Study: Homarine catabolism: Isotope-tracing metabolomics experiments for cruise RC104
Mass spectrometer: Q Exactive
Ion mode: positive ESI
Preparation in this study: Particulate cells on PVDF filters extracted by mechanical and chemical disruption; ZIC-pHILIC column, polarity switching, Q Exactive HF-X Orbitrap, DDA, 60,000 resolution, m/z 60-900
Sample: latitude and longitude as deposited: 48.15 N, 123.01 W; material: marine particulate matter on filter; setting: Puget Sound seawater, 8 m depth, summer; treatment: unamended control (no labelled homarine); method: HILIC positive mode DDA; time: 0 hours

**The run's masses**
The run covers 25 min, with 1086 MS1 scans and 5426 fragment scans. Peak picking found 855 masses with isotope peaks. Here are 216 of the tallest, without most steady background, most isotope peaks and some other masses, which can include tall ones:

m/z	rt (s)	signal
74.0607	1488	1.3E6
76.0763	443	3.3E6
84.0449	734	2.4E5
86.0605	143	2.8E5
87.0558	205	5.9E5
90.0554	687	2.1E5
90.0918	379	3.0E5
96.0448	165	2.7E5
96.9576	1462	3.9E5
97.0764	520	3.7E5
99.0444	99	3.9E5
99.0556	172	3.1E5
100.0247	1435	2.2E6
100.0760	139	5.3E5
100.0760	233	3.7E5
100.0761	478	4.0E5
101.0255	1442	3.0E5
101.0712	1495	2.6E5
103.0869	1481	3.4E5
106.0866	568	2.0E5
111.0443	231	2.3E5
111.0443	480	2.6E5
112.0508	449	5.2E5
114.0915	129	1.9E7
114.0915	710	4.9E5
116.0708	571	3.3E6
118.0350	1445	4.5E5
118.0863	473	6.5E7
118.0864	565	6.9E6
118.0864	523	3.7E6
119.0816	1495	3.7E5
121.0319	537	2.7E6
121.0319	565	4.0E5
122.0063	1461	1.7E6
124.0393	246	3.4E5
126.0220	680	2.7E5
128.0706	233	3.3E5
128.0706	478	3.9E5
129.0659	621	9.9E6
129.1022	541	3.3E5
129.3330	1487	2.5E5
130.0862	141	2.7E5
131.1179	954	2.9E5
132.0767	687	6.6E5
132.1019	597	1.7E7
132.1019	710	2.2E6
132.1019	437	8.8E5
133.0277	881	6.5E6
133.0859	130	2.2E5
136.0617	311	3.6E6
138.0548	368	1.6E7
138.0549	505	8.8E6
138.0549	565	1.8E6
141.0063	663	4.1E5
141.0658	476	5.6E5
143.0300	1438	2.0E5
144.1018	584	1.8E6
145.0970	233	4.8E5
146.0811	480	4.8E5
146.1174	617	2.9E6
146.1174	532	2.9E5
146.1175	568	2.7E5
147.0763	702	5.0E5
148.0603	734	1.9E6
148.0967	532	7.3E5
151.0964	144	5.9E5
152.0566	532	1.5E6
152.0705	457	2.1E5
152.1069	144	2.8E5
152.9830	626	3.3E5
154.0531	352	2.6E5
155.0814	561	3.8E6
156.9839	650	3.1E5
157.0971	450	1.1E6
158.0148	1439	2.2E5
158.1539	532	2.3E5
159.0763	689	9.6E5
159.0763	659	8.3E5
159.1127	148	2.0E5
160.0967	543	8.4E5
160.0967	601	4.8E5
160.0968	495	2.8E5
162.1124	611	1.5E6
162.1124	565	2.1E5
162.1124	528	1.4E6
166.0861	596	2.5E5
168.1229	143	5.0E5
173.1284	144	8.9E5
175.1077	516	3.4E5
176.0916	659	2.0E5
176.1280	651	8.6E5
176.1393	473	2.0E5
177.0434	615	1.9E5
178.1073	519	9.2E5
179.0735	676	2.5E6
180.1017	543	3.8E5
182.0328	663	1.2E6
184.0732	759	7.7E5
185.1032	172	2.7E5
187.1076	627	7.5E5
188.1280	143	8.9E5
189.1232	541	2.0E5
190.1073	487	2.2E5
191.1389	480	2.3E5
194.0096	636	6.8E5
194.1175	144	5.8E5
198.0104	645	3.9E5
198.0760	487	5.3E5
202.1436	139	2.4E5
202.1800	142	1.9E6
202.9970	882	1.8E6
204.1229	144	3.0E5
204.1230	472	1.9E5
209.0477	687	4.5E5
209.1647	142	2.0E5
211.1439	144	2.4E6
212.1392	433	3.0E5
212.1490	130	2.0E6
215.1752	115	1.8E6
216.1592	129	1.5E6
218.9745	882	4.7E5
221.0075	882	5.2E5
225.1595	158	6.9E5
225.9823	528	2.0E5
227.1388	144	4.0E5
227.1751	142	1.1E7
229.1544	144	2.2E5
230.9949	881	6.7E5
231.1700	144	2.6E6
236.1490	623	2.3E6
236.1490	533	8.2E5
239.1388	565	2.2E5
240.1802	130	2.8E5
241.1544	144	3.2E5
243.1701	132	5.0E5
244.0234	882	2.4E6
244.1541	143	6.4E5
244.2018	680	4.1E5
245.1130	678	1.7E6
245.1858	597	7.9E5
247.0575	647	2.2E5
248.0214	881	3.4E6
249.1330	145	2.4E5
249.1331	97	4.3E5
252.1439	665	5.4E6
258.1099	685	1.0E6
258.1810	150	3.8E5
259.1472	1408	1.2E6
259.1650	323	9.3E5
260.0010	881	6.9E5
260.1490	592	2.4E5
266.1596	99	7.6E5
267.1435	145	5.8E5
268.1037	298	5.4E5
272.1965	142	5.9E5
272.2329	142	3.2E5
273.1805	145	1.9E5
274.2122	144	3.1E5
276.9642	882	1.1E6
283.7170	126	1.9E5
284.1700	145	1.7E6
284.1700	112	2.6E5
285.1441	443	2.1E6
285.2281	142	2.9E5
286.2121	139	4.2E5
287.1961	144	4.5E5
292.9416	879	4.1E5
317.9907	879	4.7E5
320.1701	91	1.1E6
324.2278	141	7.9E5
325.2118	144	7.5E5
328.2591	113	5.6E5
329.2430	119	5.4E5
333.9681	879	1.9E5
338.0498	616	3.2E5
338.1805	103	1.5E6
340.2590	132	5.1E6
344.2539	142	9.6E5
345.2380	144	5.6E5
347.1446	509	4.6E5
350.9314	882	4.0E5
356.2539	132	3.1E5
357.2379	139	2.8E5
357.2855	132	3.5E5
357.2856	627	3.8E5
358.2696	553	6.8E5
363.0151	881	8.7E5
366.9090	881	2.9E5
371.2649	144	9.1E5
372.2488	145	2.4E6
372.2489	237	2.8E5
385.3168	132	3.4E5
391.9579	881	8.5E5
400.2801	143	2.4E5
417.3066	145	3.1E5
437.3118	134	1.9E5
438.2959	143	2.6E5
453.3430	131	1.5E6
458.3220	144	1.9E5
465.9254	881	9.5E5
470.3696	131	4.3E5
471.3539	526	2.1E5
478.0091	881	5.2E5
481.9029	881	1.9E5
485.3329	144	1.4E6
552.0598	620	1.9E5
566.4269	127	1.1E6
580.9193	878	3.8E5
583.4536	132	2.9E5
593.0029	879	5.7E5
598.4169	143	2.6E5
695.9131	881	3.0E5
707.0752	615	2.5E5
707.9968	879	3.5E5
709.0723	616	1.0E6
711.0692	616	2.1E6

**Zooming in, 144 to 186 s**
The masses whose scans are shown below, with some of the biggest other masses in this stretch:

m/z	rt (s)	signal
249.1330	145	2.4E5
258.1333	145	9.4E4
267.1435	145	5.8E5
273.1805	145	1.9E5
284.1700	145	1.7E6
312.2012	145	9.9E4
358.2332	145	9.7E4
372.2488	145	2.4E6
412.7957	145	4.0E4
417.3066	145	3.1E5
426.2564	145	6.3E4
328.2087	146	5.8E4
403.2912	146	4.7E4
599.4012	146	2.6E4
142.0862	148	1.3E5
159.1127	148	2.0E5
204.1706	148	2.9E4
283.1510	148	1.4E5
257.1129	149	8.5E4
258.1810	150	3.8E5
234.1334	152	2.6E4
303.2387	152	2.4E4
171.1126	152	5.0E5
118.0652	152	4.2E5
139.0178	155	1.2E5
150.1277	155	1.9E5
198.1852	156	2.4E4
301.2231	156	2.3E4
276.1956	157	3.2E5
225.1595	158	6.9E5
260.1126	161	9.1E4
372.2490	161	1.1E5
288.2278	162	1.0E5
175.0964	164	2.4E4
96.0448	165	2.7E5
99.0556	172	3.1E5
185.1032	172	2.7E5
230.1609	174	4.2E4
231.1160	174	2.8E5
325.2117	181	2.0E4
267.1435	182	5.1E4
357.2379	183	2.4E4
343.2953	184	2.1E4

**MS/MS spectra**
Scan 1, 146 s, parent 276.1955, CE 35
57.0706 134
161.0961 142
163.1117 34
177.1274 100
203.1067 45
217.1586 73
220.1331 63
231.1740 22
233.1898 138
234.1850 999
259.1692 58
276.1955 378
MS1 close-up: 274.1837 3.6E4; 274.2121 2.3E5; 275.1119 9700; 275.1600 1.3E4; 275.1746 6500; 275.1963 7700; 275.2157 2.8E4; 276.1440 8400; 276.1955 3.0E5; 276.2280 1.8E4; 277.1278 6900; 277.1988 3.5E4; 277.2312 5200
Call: The ion is C17H26NO2+. (p = 0.93).
Possible structures for C17H25NO2 [M+H]+ (probability): 0.10 CC(C)(C)c1cc(C2CC(=O)N2)cc(C(C)(C)C)c1O (in silico) | 0.03 3-(3,5-ditert-butyl-2-hydroxyphenyl)prop-2-enamide, CC(C)(C)c1cc(C=CC(N)=O)c(O)c(C(C)(C)C)c1 | 0.87 something else
Annotated peaks: 276.1955 = precursor | 259.1692 = C17H23O2+ (loss of NH3) | 234.1850 = C15H24NO+ (loss of C2H2O) | 233.1898 = C16H25O+ (loss of HNCO) | 220.1331 = C13H18NO2+ (loss of C4H8) | 217.1586 = C15H21O+ (loss of C2H5NO) | 203.1067 = C13H15O2+ (loss of C4H11N) | 177.1274 = C12H17O+ (loss of C5H9NO) | 161.0961 = C11H13O+ (loss of C6H13NO) | 57.0706 = C4H9+

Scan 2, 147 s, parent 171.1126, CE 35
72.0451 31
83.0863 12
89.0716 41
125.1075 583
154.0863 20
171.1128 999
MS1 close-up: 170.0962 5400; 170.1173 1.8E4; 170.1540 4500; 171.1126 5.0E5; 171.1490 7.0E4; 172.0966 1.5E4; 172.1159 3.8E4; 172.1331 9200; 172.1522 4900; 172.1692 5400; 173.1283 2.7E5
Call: C8H15N2O2+; most likely C8H14N2O2 as [M+H]+. No structure assigned. (p = 0.85). Likely class: Carboxylic acids and derivatives.
Annotated peaks: 171.1128 = precursor | 125.1075 = C7H13N2+ (loss of CH2O2) | 89.0716 = C3H9N2O+ (loss of C5H6O) | 72.0451 = C3H6NO+ (loss of C5H9NO)

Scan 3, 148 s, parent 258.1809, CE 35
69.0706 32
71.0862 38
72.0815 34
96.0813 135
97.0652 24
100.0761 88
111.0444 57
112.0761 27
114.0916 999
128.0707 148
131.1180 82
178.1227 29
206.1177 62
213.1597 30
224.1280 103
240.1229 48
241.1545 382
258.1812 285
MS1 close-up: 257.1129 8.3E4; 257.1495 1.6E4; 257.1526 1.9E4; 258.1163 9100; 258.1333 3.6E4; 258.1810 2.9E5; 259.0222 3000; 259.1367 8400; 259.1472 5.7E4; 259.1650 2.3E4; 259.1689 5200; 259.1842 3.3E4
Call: C12H24N3O3+; most likely C12H23N3O3 as [M+H]+. No structure assigned. (p = 0.97). Likely class: Fatty Acyls.
Possible structures for C12H23N3O3 [M+H]+ (probability): 0.18 NC(=O)CCCCCNC(=O)CCCCC(N)=O (in silico) | 0.82 something else
Annotated peaks: 258.1812 = precursor | 241.1545 = C12H21N2O3+ (loss of NH3) | 131.1180 = C6H15N2O+ (loss of C6H9NO2) | 128.0707 = C6H10NO2+ (loss of C6H14N2O) | 114.0916 = C6H12NO+ (loss of C6H12N2O2) | 111.0444 = C6H7O2+ (loss of C6H17N3O) | 100.0761 = C5H10NO+ (loss of C7H14N2O2) | 96.0813 = C6H10N+ (loss of C6H14N2O3)

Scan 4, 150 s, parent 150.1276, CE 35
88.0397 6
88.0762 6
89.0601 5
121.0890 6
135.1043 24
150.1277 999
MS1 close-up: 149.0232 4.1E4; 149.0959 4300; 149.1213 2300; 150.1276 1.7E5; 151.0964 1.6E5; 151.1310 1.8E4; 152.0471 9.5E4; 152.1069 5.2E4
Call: The ion is C10H16N+. (p = 0.98).
Annotated peaks: 150.1277 = precursor | 135.1043 = C9H13N+• | 121.0890 = C8H11N+•

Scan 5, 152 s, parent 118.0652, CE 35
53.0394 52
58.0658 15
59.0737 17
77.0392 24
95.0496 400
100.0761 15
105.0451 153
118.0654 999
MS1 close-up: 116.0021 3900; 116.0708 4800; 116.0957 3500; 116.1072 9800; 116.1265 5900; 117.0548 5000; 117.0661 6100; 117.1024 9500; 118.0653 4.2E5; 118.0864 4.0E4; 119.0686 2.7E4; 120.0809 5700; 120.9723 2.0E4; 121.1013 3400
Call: Ion formula probably C8H8N+.

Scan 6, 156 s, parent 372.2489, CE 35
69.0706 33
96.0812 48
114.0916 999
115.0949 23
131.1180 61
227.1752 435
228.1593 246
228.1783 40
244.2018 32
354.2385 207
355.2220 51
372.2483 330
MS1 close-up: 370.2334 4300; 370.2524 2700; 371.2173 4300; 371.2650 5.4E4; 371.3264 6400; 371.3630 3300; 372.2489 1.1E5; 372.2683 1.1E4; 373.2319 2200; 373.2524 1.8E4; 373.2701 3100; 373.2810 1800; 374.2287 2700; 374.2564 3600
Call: Ion formula probably C18H34N3O5+. (p = 0.76).
Annotated peaks: 372.2483 = precursor | 228.1593 = C12H22NO3+ (loss of C6H12N2O2) | 227.1752 = C12H23N2O2+ (loss of C6H11NO3) | 131.1180 = C6H15N2O+ | 114.0916 = C6H12NO+ | 96.0812 = C6H10N+

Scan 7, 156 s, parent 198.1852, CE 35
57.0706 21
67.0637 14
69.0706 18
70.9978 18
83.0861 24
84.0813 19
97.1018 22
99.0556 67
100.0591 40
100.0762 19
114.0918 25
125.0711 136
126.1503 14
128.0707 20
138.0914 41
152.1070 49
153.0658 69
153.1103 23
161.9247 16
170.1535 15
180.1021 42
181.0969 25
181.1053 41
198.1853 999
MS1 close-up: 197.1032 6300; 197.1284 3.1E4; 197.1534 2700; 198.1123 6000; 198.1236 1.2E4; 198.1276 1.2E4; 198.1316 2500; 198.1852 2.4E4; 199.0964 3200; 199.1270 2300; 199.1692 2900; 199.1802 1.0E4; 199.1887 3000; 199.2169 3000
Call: Ion formula probably C12H24NO+. The spectrum may be mixed.

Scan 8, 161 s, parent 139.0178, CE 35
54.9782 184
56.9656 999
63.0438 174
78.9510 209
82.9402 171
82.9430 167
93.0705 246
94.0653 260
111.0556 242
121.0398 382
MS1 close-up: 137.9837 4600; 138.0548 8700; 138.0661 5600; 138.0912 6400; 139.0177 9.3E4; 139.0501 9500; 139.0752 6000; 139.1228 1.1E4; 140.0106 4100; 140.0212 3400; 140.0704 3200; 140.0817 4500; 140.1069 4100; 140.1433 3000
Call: Probably not a sample metabolite as such: calcium adduct ion, CaC4H7N2O+. This scan alone may not settle the call. (p = 0.90)

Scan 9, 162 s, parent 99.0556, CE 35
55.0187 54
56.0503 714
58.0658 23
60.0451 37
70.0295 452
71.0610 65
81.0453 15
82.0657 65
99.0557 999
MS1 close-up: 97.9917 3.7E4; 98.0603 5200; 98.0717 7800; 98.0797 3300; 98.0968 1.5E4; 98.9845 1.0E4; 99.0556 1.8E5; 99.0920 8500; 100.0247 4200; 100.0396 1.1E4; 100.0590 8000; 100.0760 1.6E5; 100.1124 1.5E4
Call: Ion formula probably C4H7N2O+. Possibly formed in the source. (p = 0.65).
Annotated peaks: 99.0557 = precursor | 71.0610 = C3H7N2+ (loss of CO) | 70.0295 = C3H4NO+ (loss of CH3N) | 60.0451 = C2H6NO+ (loss of C2HN) | 56.0503 = C3H6N+ (loss of HNCO) | 55.0187 = C3H3O+ (loss of CH4N2)

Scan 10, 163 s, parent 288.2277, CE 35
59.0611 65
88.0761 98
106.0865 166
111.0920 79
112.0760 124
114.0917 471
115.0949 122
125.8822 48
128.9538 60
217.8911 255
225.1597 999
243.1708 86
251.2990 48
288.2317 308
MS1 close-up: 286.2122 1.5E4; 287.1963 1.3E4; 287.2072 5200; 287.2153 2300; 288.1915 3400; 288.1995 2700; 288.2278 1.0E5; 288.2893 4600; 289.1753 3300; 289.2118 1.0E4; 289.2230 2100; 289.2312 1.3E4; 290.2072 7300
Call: Formula candidates: C14H30N3O3+ 0.67. Top candidate: [M+H]+ of C14H29N3O3. Assuming C14H30N3O3+: assigned ions: 243.1708 C12H23N2O3+, 225.1597 C12H21N2O2+, 114.0917 C6H12NO+, 112.0760 C6H10NO+, 111.0920 C6H11N2+, 106.0865 C4H12NO2+, 88.0761 C4H10NO+, 59.0611 C2H7N2+. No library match.

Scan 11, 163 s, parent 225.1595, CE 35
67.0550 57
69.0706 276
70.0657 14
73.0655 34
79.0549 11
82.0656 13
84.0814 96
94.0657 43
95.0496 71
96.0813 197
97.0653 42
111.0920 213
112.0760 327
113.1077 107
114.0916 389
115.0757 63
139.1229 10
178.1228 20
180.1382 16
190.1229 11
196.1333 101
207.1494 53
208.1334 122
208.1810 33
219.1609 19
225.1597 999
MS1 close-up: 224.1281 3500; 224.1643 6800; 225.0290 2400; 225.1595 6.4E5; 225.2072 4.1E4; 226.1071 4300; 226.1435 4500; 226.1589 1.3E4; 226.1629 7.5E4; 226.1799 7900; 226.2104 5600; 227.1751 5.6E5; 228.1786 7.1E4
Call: The ion is C12H21N2O2+. (p = 0.98).
Annotated peaks: 225.1597 = precursor | 208.1334 = C12H18NO2+ (loss of NH3) | 207.1494 = C12H19N2O+ (loss of H2O) | 196.1333 = C11H18NO2+ (loss of CH3N) | 180.1382 = C11H18NO+ (loss of CH3NO) | 178.1228 = C11H16NO+ (loss of CH5NO) | 115.0757 = C6H11O2+ (loss of C6H10N2) | 114.0916 = C6H12NO+ (loss of C6H9NO) | 113.1077 = C6H13N2+ (loss of C6H8O2) | 112.0760 = C6H10NO+ (loss of C6H11NO) | 111.0920 = C6H11N2+ (loss of C6H10O2) | 97.0653 = C6H9O+ (loss of C6H12N2O) | 96.0813 = C6H10N+ (loss of C6H11NO2) | 95.0496 = C6H7O+ (loss of C6H14N2O) | 94.0657 = C6H8N+ (loss of C6H13NO2) | 84.0814 = C5H10N+ (loss of C7H11NO2) | 73.0655 = C4H9O+ (loss of C8H12N2O) | 69.0706 = C5H9+ (loss of C7H12N2O2) | 67.0550 = C5H7+ (loss of C7H14N2O2)

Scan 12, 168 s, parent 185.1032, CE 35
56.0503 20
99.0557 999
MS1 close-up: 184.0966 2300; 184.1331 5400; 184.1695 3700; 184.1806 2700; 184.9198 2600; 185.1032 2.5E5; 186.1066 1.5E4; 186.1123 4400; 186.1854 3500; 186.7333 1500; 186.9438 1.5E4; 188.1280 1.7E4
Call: The ion is C7H13N4O2+. (p = 0.97).
Annotated peaks: 99.0557 = C4H7N2O+ (loss of C3H6N2O)

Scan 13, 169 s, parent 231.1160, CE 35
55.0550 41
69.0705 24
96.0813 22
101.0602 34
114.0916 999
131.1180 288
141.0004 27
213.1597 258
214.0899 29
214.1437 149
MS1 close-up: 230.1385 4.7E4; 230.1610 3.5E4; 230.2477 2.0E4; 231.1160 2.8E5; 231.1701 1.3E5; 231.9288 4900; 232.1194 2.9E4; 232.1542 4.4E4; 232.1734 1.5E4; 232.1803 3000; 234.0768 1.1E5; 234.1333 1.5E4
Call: The ion is C10H19N2O2S+. (p = 0.97).
Annotated peaks: 131.1180 = C6H15N2O+ (loss of C4H4OS) | 114.0916 = C6H12NO+ (loss of C4H7NOS) | 55.0550 = C4H7+ (loss of C6H12N2O2S)

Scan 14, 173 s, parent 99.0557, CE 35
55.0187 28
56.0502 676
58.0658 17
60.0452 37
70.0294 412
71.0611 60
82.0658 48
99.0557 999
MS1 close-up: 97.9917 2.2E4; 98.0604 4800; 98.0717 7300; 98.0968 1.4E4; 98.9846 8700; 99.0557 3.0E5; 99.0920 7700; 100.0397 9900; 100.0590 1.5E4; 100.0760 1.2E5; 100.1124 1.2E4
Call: Appears at about the same time as scan 12, which has this ion among its fragments, so it may be a piece broken off in the ion source. Without that clue: Precursor loses HNCO to 56.0502. Low-mass fragments fit 71.0611 C3H7N2+, 70.0294 C3H4NO+. Formula: undetermined. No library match.

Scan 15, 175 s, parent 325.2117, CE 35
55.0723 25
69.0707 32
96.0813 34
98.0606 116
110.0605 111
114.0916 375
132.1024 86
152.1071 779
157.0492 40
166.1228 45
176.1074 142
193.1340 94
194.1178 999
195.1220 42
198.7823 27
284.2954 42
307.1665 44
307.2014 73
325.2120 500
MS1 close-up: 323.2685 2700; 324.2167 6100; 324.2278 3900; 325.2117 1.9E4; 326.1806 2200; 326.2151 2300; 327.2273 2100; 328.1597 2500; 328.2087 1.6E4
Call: C17H29N2O4+; most likely C17H28N2O4 as [M+H]+. No structure assigned. (p = 0.83).
Possible structures for C17H28N2O4 [M+H]+ (probability): 0.10 C#CCCC(=O)NCCCCCC(=O)NCCCCCC(=O)O (in silico) | 0.90 something else
Annotated peaks: 325.2120 = precursor | 194.1178 = C11H16NO2+ (loss of C6H13NO2) | 193.1340 = C11H17N2O+ (loss of C6H12O3) | 176.1074 = C11H14NO+ (loss of C6H15NO3) | 166.1228 = C10H16NO+ (loss of C7H13NO3) | 152.1071 = C9H14NO+ (loss of C8H15NO3) | 132.1024 = C6H14NO2+ (loss of C11H15NO2) | 114.0916 = C6H12NO+ | 110.0605 = C6H8NO+ | 98.0606 = C5H8NO+

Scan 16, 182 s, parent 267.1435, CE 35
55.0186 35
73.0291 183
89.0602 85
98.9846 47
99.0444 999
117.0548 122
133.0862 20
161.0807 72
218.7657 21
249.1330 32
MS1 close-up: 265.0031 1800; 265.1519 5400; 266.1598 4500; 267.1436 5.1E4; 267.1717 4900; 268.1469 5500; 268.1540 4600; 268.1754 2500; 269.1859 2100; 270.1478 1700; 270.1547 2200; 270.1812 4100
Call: The ion is C11H23O7+. (p = 1.00).
Annotated peaks: 161.0807 = C7H13O4+ (loss of C4H10O3) | 117.0548 = C5H9O3+ (loss of C6H14O4) | 99.0444 = C5H7O2+ | 89.0602 = C4H9O2+ (loss of C7H14O5) | 73.0291 = C3H5O2+ (loss of C8H18O5)

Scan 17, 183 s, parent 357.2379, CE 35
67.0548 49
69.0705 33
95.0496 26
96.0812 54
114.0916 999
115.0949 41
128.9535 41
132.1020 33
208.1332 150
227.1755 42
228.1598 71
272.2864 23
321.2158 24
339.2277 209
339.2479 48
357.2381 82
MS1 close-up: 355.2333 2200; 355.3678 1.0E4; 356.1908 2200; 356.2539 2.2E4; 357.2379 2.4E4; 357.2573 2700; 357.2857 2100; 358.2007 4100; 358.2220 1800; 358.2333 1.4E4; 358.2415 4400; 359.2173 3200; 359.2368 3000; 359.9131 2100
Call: C18H33N2O5+; most likely C18H32N2O5 as [M+H]+. No structure assigned. (p = 0.95). Likely class: Fatty Acyls.
Annotated peaks: 357.2381 = precursor | 339.2277 = C18H31N2O4+ (loss of H2O) | 228.1598 = C12H22NO3+ (loss of C6H11NO2) | 227.1755 = C12H23N2O2+ (loss of C6H10O3) | 208.1332 = C12H18NO2+ (loss of C6H15NO3) | 114.0916 = C6H12NO+ | 96.0812 = C6H10N+ | 67.0548 = C5H7+

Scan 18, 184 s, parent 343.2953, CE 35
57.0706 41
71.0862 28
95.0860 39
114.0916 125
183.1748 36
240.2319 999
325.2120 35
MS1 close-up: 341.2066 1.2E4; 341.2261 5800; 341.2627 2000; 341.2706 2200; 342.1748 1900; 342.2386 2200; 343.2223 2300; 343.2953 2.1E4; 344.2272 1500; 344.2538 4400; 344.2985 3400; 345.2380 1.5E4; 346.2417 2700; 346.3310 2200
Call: Level 2: Lauramidopropyl betaine | C19H39N2O3 | [M]+ | CCCCCCCCCCCC(=O)NCCC[N+](C)(C)CC(=O)O Chain, branch and double-bond positions are not determined. Belongs to Carboxylic acids and derivatives.
Annotated peaks: 240.2319 = C15H30NO+ (loss of C4H9NO2) | 95.0860 = C7H11+ | 71.0862 = C5H11+ | 57.0706 = C4H9+

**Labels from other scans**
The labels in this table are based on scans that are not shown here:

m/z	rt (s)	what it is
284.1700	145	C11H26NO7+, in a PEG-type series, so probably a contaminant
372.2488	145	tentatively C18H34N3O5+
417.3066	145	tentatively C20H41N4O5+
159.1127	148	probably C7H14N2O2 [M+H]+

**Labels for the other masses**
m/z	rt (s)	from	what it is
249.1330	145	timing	probably [M+H-H2O]+ of the molecule that gives 284.1700 (C11H22O7), in a PEG-type series, so probably a contaminant
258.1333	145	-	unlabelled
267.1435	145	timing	probably [M+H]+ of the molecule that gives 284.1700 (C11H22O7), in a PEG-type series, so probably a contaminant
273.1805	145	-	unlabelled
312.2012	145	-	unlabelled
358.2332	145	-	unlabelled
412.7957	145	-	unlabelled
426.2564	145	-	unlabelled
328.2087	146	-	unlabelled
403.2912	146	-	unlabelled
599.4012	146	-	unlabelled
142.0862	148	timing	probably [M+H-NH3]+ of the molecule that gives 159.1127 (C7H14N2O2)
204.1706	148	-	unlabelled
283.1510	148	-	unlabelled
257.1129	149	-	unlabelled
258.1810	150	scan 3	probably C12H23N3O3 [M+H]+
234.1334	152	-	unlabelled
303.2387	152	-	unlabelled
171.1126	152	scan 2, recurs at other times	probably C8H14N2O2 [M+H]+ (perhaps background, or a peak's tail)
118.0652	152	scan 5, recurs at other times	tentatively C8H8N+ (perhaps background, or a peak's tail)
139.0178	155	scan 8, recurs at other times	probably a calcium adduct ion (perhaps background, or a peak's tail)
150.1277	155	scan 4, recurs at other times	C10H16N+ (perhaps background, or a peak's tail)
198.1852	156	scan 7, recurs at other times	tentatively C12H24NO+ (the spectrum may be mixed) (perhaps background, or a peak's tail)
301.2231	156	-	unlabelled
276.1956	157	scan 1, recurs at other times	C17H26NO2+ (perhaps background, or a peak's tail)
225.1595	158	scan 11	C12H21N2O2+
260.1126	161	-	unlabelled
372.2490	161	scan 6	tentatively C18H34N3O5+
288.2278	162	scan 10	unlabelled
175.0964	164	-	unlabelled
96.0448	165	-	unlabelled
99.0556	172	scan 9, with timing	C4H7N2O+, probably an in-source fragment of the molecule that gives 185.1032 (C7H13N4O2+)
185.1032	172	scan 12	C7H13N4O2+
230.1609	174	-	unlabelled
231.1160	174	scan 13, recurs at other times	C10H19N2O2S+ (perhaps background, or a peak's tail)
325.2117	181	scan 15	probably C17H28N2O4 [M+H]+
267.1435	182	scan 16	C11H23O7+
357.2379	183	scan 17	probably C18H32N2O5 [M+H]+
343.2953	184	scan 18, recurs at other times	putatively Lauramidopropyl betaine or an isomer, C19H39N2O3 [M]+, usually a lab contaminant (perhaps background, or a peak's tail)

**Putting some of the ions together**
- At 145 s, 3 masses probably come from one molecule, C11H22O7, in a PEG-type series, so probably a contaminant: 284.1700 [M+NH4]+, 267.1435 [M+H]+ and 249.1330 [M+H-H2O]+.
- At 148 s, 2 masses probably come from one molecule, C7H14N2O2: 159.1127 [M+H]+ and 142.0862 [M+H-NH3]+.